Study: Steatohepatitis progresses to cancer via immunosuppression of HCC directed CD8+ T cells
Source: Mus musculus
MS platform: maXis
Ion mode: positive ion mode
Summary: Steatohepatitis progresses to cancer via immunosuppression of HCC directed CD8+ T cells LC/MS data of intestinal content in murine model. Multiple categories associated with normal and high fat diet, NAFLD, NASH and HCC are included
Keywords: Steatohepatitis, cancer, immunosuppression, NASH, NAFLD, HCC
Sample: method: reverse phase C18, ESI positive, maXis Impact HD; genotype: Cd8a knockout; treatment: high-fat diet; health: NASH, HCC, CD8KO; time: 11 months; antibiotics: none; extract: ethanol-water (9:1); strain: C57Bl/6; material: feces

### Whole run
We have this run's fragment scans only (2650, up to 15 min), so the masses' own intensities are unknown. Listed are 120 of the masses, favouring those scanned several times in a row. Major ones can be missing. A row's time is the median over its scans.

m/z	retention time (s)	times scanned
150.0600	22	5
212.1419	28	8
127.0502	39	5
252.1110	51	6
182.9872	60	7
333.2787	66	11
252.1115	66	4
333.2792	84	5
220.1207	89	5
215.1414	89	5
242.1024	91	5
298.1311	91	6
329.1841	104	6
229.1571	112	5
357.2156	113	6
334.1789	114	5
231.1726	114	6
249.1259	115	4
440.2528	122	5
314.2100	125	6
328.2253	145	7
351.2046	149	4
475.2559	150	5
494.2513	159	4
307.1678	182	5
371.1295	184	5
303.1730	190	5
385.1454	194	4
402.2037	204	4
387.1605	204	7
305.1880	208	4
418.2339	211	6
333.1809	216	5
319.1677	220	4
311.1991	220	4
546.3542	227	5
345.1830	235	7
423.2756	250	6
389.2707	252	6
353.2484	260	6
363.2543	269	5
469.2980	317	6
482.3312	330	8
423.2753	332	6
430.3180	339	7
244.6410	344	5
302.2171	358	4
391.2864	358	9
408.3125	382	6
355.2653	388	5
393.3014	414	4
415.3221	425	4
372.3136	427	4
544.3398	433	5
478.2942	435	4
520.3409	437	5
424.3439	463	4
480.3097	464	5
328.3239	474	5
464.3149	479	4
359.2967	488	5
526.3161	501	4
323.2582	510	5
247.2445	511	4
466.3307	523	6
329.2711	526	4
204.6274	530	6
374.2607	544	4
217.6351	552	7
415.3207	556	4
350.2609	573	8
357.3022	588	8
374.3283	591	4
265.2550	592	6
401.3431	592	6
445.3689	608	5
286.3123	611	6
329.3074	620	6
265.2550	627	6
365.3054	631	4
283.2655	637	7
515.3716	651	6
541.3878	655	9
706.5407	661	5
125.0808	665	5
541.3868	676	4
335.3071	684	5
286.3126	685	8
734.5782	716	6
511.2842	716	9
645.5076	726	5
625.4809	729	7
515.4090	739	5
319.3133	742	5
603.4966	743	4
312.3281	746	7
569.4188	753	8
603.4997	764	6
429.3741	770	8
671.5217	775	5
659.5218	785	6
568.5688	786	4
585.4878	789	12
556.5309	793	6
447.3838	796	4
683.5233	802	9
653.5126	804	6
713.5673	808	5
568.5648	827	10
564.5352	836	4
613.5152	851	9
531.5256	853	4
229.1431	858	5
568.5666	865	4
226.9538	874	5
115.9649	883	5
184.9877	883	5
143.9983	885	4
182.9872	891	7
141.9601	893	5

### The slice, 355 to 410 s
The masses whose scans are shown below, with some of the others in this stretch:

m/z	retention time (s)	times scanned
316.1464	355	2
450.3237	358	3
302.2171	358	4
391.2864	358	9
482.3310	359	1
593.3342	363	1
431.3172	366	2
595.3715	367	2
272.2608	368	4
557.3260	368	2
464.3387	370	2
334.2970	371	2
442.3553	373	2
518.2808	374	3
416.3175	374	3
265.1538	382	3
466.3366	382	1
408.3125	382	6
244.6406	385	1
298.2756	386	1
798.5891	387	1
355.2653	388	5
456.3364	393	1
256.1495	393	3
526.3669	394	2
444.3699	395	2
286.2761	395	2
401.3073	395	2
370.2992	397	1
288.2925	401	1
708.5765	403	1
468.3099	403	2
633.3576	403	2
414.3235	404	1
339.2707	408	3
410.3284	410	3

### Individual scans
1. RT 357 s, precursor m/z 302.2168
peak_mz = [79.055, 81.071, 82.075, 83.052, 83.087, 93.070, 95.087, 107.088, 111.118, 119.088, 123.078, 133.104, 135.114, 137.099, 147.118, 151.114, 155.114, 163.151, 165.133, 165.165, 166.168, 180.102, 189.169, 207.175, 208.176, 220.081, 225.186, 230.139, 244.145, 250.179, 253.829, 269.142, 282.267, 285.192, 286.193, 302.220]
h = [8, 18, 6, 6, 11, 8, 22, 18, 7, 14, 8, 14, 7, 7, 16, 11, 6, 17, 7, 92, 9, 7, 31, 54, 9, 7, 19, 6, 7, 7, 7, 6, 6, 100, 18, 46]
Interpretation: Ion formula C16H32NO2S+; adduct and structure open.
Peak formulas, by exact mass: 302.220 precursor; 285.192 C16H29O2S+ (NH3 lost); 225.186 C14H25O2+ (C2H7NS lost); 207.175 C14H23O+; 189.169 C11H25S+ (C5H7NO2 lost); 165.165 C12H21+ (C4H11NO2S lost); 163.151 C12H19+; 151.114 C10H15O+; 147.118 C11H15+; 133.104 C7H17S+ (C9H15NO2 lost); 111.118 C8H15+ (C8H17NO2S lost); 107.088 C8H11+; 95.087 C7H11+; 93.070 C7H9+; 83.087 C6H11+; 83.052 C5H7O+; 81.071 C6H9+; 79.055 C6H7+

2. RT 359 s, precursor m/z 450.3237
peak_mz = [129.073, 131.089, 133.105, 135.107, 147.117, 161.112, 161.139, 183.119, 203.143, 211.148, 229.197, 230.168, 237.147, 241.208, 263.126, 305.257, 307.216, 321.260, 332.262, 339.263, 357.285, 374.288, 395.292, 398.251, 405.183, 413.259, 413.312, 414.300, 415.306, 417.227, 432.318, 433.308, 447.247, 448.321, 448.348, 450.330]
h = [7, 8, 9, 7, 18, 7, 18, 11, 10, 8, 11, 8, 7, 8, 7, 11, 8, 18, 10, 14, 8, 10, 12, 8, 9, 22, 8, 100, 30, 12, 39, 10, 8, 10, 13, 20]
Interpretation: Ion formula C26H44NO5+; adduct and structure open. Class: Steroids and steroid derivatives.
Chance of each structure for C26H43NO5 [M+H]+: glycodeoxycholic acid, CC(CCC(=O)NCC(=O)O)C1CCC2C3CCC4CC(O)CCC4(C)C3CC(O)C12C (26%); CC(CCC(=O)NCC(=O)O)C1CCC2C3C(O)CC4C(O)CCCC4(C)C3CCC12C (3%); not listed (71%)
Peak formulas, by exact mass: 432.318 C26H42NO4+ (H2O lost); 414.300 C26H40NO3+ (2 H2O lost); 357.285 C24H37O2+ (C2H7NO3 lost); 332.262 C21H34NO2+ (C5H10O3 lost); 321.260 C24H33+; 237.147 C14H21O3+; 229.197 C17H25+; 211.148 C16H19+; 203.143 C14H19O+; 183.119 C14H15+; 147.117 C11H15+

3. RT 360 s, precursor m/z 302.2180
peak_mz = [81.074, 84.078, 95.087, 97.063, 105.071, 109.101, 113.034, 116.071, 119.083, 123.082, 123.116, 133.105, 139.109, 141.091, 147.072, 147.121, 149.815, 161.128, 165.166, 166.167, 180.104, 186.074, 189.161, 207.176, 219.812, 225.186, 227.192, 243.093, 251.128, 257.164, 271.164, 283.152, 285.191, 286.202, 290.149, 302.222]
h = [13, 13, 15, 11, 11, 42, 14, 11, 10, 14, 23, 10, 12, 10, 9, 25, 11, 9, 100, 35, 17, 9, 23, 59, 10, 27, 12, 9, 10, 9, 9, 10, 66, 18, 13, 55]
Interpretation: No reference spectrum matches. No formula scored well. Losses from the precursor: NH3 to 285.191. By mass alone: 165.166 C12H21+, 116.071 C5H10NO2+, 95.087 C7H11+.

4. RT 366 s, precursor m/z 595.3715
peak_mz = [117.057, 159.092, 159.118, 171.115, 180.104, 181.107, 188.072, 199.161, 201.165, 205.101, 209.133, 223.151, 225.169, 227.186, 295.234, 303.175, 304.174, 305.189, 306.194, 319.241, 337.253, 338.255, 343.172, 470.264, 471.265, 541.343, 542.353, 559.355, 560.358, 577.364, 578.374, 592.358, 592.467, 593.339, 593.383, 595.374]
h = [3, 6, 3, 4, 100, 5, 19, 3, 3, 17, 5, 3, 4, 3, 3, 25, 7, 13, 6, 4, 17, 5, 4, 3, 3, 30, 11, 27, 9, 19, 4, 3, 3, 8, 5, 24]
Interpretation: Ion formula probably C35H51N2O6+.
Peak formulas, by exact mass: 595.374 precursor; 577.364 C35H49N2O5+ (H2O lost); 559.355 C35H47N2O4+ (2 H2O lost); 542.353 C32H48NO6+ (C3H3N lost); 541.343 C35H45N2O3+ (3 H2O lost); 209.133 C16H17+; 188.072 C11H10NO2+; 180.104 C10H14NO2+; 159.092 C10H11N2+

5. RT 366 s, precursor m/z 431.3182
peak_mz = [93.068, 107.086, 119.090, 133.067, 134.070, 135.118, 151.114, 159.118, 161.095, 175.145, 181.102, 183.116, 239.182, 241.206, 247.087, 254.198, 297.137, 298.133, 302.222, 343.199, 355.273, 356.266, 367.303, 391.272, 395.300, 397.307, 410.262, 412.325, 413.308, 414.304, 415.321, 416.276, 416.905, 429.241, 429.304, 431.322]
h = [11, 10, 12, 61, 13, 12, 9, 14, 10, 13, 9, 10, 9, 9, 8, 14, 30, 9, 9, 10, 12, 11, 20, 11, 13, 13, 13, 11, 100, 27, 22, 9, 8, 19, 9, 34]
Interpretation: Ion formula probably C27H43O4+.

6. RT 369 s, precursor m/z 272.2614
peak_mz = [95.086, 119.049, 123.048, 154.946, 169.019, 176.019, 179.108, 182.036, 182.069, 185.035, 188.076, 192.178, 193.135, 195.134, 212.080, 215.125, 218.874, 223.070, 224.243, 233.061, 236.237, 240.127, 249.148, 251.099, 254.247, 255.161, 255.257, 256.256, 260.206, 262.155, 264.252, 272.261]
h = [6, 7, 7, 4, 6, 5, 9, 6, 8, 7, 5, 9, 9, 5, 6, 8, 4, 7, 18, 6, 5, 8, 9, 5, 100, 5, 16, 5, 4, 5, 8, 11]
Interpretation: Likely formula C16H33NO2 ([M+H]+, ion C16H34NO2+). A better scan would help confirm this.
Peak formulas, by exact mass: 272.261 precursor; 254.247 C16H32NO+ (H2O lost); 236.237 C16H30N+ (2 H2O lost); 192.178 C13H22N+; 95.086 C7H11+

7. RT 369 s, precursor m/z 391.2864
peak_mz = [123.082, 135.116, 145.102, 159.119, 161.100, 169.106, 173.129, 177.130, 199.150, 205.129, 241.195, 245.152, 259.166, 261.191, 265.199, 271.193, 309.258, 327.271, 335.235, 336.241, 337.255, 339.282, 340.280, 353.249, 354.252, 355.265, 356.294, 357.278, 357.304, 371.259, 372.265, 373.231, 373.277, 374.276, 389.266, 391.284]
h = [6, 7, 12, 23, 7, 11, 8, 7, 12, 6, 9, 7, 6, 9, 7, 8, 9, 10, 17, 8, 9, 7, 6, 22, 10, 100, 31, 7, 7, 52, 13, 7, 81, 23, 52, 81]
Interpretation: Likely formula C24H38O4 ([M+H]+, ion C24H39O4+). Class: Steroids and steroid derivatives.
Peak formulas, by exact mass: 391.284 precursor; 373.277 C24H37O3+ (H2O lost); 355.265 C24H35O2+ (2 H2O lost); 337.255 C24H33O+ (3 H2O lost); 327.271 C23H35O+ (CH2O2 + H2O lost); 309.258 C23H33+; 271.193 C15H27O4+ (C9H12 lost); 241.195 C18H25+ (C6H14O4 lost); 199.150 C15H19+ (C9H20O4 lost); 177.130 C12H17O+; 159.119 C12H15+; 145.102 C11H13+; 135.116 C10H15+; 123.082 C8H11O+

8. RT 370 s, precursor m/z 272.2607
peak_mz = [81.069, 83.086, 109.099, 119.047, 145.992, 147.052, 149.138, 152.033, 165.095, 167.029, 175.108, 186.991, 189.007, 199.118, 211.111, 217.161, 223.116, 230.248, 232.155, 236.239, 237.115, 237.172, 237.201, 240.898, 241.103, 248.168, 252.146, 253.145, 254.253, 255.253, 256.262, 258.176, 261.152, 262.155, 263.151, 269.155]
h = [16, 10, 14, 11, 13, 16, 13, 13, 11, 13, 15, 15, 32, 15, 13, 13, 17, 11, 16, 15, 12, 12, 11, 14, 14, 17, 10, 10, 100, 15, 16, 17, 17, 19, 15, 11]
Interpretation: Ion formula probably C16H34NO2+. Some main peaks are unassigned, so the spectrum may be mixed.

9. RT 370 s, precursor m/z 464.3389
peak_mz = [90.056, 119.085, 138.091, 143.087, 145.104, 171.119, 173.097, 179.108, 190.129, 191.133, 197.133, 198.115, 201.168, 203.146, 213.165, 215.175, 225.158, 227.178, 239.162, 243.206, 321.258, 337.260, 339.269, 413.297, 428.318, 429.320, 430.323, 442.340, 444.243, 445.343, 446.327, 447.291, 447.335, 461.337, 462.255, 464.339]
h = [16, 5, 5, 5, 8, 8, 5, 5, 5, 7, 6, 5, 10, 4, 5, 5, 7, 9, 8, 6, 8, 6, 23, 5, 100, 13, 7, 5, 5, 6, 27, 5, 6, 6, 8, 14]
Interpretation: Likely formula C27H45NO5 ([M+H]+, ion C27H46NO5+). Class: Steroids and steroid derivatives.
Chance of each structure for C27H45NO5 [M+H]+: Sarcoursodeoxycholic acid, CC(CCC(=O)N(C)CC(=O)O)C1CCC2C3C(O)CC4CC(O)CCC4(C)C3CCC12C (11%); CC(CCC(=O)NCCC(=O)O)C1CCC2C3CC(O)C4CC(O)CCC4(C)C3CCC12C (in silico) (4%); not listed (85%)
Peak formulas, by exact mass: 464.339 precursor; 446.327 C27H44NO4+ (H2O lost); 428.318 C27H42NO3+ (2 H2O lost); 339.269 C24H35O+; 321.258 C24H33+; 227.178 C17H23+; 213.165 C16H21+; 203.146 C14H19O+; 198.115 C10H16NO3+; 197.133 C15H17+; 179.108 C11H15O2+; 173.097 C12H13O+; 171.119 C13H15+; 145.104 C11H13+; 143.087 C11H11+; 138.091 C8H12NO+; 119.085 C9H11+; 90.056 C3H8NO2+

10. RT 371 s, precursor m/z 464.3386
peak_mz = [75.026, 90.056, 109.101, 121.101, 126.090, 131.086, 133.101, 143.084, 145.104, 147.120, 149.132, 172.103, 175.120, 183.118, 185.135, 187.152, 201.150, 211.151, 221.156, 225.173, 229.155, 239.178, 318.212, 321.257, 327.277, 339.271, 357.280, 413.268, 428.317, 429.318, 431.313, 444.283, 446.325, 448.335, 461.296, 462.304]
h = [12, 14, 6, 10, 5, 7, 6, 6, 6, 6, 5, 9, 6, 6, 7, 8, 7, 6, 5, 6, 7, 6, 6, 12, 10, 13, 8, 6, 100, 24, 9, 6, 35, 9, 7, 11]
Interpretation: Ion formula C27H46NO5+; adduct and structure open. Class: Steroids and steroid derivatives.
Peak formulas, by exact mass: 446.325 C27H44NO4+ (H2O lost); 428.317 C27H42NO3+ (2 H2O lost); 357.280 C24H37O2+ (C3H9NO3 lost); 339.271 C24H35O+; 321.257 C24H33+; 318.212 C19H28NO3+ (C8H18O2 lost); 239.178 C18H23+; 221.156 C14H21O2+; 211.151 C16H19+; 201.150 C11H21O3+; 185.135 C14H17+; 183.118 C14H15+; 149.132 C11H17+; 133.101 C10H13+; 131.086 C10H11+; 121.101 C9H13+; 109.101 C8H13+; 90.056 C3H8NO2+

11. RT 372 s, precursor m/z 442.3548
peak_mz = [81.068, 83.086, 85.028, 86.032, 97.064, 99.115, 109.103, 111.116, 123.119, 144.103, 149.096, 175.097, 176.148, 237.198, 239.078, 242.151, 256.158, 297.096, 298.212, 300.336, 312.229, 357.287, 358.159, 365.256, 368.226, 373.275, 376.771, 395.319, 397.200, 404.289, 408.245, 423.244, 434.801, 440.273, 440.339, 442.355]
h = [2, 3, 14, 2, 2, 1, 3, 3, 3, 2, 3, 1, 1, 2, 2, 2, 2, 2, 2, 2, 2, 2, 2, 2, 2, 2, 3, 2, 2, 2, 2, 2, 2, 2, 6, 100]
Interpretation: Level 3: CAR 18:1;O | C25H47NO5 | [M+H]+.
Peak formulas, by exact mass: 442.355 precursor; 395.319 C24H43O4+ (CH5NO lost); 256.158 C13H22NO4+ (C12H26O lost); 175.097 C8H15O4+; 149.096 C10H13O+; 144.103 C7H14NO2+; 123.119 C9H15+; 111.116 C8H15+; 109.103 C8H13+; 97.064 C6H9O+; 85.028 C4H5O2+; 83.086 C6H11+

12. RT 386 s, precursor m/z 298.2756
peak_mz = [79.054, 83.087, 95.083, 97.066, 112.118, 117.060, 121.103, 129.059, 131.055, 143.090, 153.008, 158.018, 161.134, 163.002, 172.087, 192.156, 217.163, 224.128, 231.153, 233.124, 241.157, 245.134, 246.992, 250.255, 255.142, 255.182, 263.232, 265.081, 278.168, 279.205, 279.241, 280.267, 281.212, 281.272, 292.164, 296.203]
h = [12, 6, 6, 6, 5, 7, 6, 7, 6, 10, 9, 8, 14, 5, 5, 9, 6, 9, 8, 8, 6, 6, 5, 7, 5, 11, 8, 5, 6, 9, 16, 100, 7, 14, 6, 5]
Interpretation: Ion formula C18H36NO2+; adduct and structure open.
Peak formulas, by exact mass: 280.267 C18H34NO+ (H2O lost); 250.255 C17H32N+ (CH4O2 lost); 161.134 C12H17+; 121.103 C9H13+; 97.066 C6H9O+; 83.087 C6H11+; 79.054 C6H7+

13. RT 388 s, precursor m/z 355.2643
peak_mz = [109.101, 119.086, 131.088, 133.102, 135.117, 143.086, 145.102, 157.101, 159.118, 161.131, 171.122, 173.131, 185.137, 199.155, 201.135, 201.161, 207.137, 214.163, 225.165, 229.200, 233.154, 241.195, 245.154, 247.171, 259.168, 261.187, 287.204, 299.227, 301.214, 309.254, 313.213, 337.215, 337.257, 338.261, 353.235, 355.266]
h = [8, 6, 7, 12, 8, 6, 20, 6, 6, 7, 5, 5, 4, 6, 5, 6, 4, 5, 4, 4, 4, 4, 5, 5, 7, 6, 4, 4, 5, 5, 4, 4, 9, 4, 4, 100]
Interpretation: Ion formula C24H35O2+; adduct and structure open.
Peak formulas, by exact mass: 355.266 precursor; 337.257 C24H33O+ (H2O lost); 287.204 C19H27O2+ (C5H8 lost); 261.187 C17H25O2+ (C7H10 lost); 247.171 C16H23O2+ (C8H12 lost); 245.154 C16H21O2+ (C8H14 lost); 241.195 C18H25+ (C6H10O2 lost); 233.154 C15H21O2+ (C9H14 lost); 225.165 C17H21+ (C7H14O2 lost); 207.137 C13H19O2+ (C11H16 lost); 159.118 C12H15+ (C12H20O2 lost); 157.101 C12H13+ (C12H22O2 lost); 145.102 C11H13+; 143.086 C11H11+; 135.117 C10H15+; 133.102 C10H13+; 131.088 C10H11+; 119.086 C9H11+; 109.101 C8H13+

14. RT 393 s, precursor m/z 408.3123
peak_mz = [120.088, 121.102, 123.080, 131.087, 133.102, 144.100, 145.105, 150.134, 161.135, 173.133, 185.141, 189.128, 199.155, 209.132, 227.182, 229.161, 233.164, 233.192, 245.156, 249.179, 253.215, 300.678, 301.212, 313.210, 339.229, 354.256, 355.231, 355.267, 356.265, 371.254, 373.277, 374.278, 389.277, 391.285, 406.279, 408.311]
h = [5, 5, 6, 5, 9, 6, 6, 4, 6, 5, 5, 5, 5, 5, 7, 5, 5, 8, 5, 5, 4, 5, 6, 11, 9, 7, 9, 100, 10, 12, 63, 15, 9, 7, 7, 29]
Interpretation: Ion formula C24H42NO4+; adduct and structure open. Class: Steroids and steroid derivatives.
Chance of each structure for C24H38O4 [M+NH4]+: 3a,7k-chenodeoxy-cholic-acid, CC(CCC(=O)O)C1CCC2C3C(=O)CC4CC(O)CCC4(C)C3CCC12C (22%); 7alpha-hydroxy-3-oxo-5beta-cholan-24-oate, CC(CCC(=O)O)C1CCC2C3C(O)CC4CC(=O)CCC4(C)C3CCC12C (13%); 12alpha-hydroxy-3-oxo-5beta-cholan-24-oate, CC(CCC(=O)O)C1CCC2C3CCC4CC(=O)CCC4(C)C3CC(O)C12C (3%); not listed (62%)
Peak formulas, by exact mass: 408.311 precursor; 391.285 C24H39O4+ (NH3 lost); 373.277 C24H37O3+ (H2O + NH3 lost); 356.265 C23H34NO2+; 355.267 C24H35O2+ (2 H2O + NH3 lost); 253.215 C16H29O2+ (C8H13NO2 lost); 233.192 C16H25O+ (C8H17NO3 lost); 209.132 C16H17+; 189.128 C13H17O+; 173.133 C13H17+; 161.135 C12H17+; 133.102 C10H13+; 131.087 C10H11+; 123.080 C8H11O+; 121.102 C9H13+

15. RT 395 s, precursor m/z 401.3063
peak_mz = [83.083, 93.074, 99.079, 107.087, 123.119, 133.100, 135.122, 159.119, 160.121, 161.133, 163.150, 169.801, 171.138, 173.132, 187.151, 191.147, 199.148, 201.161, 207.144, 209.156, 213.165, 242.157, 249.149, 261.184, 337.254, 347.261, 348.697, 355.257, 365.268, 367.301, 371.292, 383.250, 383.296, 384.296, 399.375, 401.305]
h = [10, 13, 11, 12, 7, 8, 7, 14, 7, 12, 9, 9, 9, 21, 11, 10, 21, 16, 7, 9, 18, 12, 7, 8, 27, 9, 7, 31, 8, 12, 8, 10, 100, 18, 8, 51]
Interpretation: Ion formula C26H41O3+; adduct and structure open.
Peak formulas, by exact mass: 401.305 precursor; 383.296 C26H39O2+ (H2O lost); 347.261 C22H35O3+ (C4H6 lost); 337.254 C24H33O+; 249.149 C15H21O3+ (C11H20 lost); 213.165 C16H21+ (C10H20O3 lost); 209.156 C13H21O2+ (C13H20O lost); 199.148 C15H19+; 187.151 C14H19+; 171.138 C10H19O2+; 163.150 C12H19+; 161.133 C12H17+; 159.119 C12H15+; 123.119 C9H15+; 107.087 C8H11+

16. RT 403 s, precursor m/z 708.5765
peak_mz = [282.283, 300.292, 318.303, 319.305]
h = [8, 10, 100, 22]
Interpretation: Ion formula probably C42H78NO7+.
Peak formulas, by exact mass: 318.303 C18H40NO3+; 300.292 C18H38NO2+; 282.283 C18H36NO+

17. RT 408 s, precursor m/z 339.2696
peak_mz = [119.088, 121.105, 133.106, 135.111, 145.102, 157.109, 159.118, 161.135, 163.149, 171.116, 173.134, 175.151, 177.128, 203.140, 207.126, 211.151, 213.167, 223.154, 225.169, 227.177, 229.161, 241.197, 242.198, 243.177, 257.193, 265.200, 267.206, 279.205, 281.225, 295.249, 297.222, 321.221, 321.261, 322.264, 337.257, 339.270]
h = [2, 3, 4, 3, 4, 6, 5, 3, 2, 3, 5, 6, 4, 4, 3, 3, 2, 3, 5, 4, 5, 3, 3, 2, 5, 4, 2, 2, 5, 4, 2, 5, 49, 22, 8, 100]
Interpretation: Ion formula probably C24H35O+.
Peak formulas, by exact mass: 339.270 precursor; 321.261 C24H33+ (H2O lost); 297.222 C21H29O+ (C3H6 lost); 265.200 C20H25+ (C4H10O lost); 257.193 C18H25O+ (C6H10 lost); 243.177 C17H23O+ (C7H12 lost); 241.197 C18H25+ (C6H10O lost); 229.161 C16H21O+ (C8H14 lost); 213.167 C16H21+ (C8H14O lost); 211.151 C16H19+ (C8H16O lost); 177.128 C12H17O+ (C12H18 lost); 175.151 C13H19+ (C11H16O lost); 173.134 C13H17+ (C11H18O lost); 171.116 C13H15+ (C11H20O lost); 163.149 C12H19+ (C12H16O lost); 161.135 C12H17+ (C12H18O lost); 159.118 C12H15+ (C12H20O lost); 145.102 C11H13+ (C13H22O lost); 119.088 C9H11+

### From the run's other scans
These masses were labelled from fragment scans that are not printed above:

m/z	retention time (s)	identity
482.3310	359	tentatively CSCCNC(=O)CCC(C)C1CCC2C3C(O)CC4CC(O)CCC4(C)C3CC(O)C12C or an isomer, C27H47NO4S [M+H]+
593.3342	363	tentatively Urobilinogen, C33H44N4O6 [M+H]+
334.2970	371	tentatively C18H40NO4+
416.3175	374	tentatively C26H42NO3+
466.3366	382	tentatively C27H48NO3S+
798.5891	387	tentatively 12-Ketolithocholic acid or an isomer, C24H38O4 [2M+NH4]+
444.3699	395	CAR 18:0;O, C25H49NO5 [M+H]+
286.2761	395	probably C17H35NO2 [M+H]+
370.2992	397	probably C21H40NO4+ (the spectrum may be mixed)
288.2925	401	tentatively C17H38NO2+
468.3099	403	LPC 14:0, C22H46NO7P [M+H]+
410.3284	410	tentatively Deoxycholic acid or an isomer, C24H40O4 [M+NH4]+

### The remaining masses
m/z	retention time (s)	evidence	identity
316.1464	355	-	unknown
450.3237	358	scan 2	C26H44NO5+
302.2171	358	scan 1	C16H32NO2S+
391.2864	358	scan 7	probably C24H38O4 [M+H]+
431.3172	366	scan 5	tentatively C27H43O4+
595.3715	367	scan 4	tentatively C35H51N2O6+
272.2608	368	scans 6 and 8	probably C16H33NO2 [M+H]+
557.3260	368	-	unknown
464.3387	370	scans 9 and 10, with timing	probably C27H45NO5 [M+H]+, though it may just be [M+Na]+ of the molecule that gives 442.3553 (CAR 18:1;O)
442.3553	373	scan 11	CAR 18:1;O, C25H47NO5 [M+H]+
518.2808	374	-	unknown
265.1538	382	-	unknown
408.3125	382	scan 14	C24H42NO4+
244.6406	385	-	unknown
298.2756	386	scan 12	C18H36NO2+
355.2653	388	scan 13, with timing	probably [M+H-2H2O]+ of the molecule that gives 798.5891 (tentatively 12-Ketolithocholic acid or an isomer)
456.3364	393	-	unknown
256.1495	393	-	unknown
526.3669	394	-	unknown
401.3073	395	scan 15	C26H41O3+
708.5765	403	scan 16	tentatively C42H78NO7+
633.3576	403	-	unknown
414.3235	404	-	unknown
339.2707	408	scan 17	tentatively C24H35O+

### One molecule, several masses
- At 387 s, 2 masses probably come from one molecule, tentatively 12-Ketolithocholic acid or an isomer (C24H38O4): 798.5891 [2M+NH4]+ and 355.2653 [M+H-2H2O]+.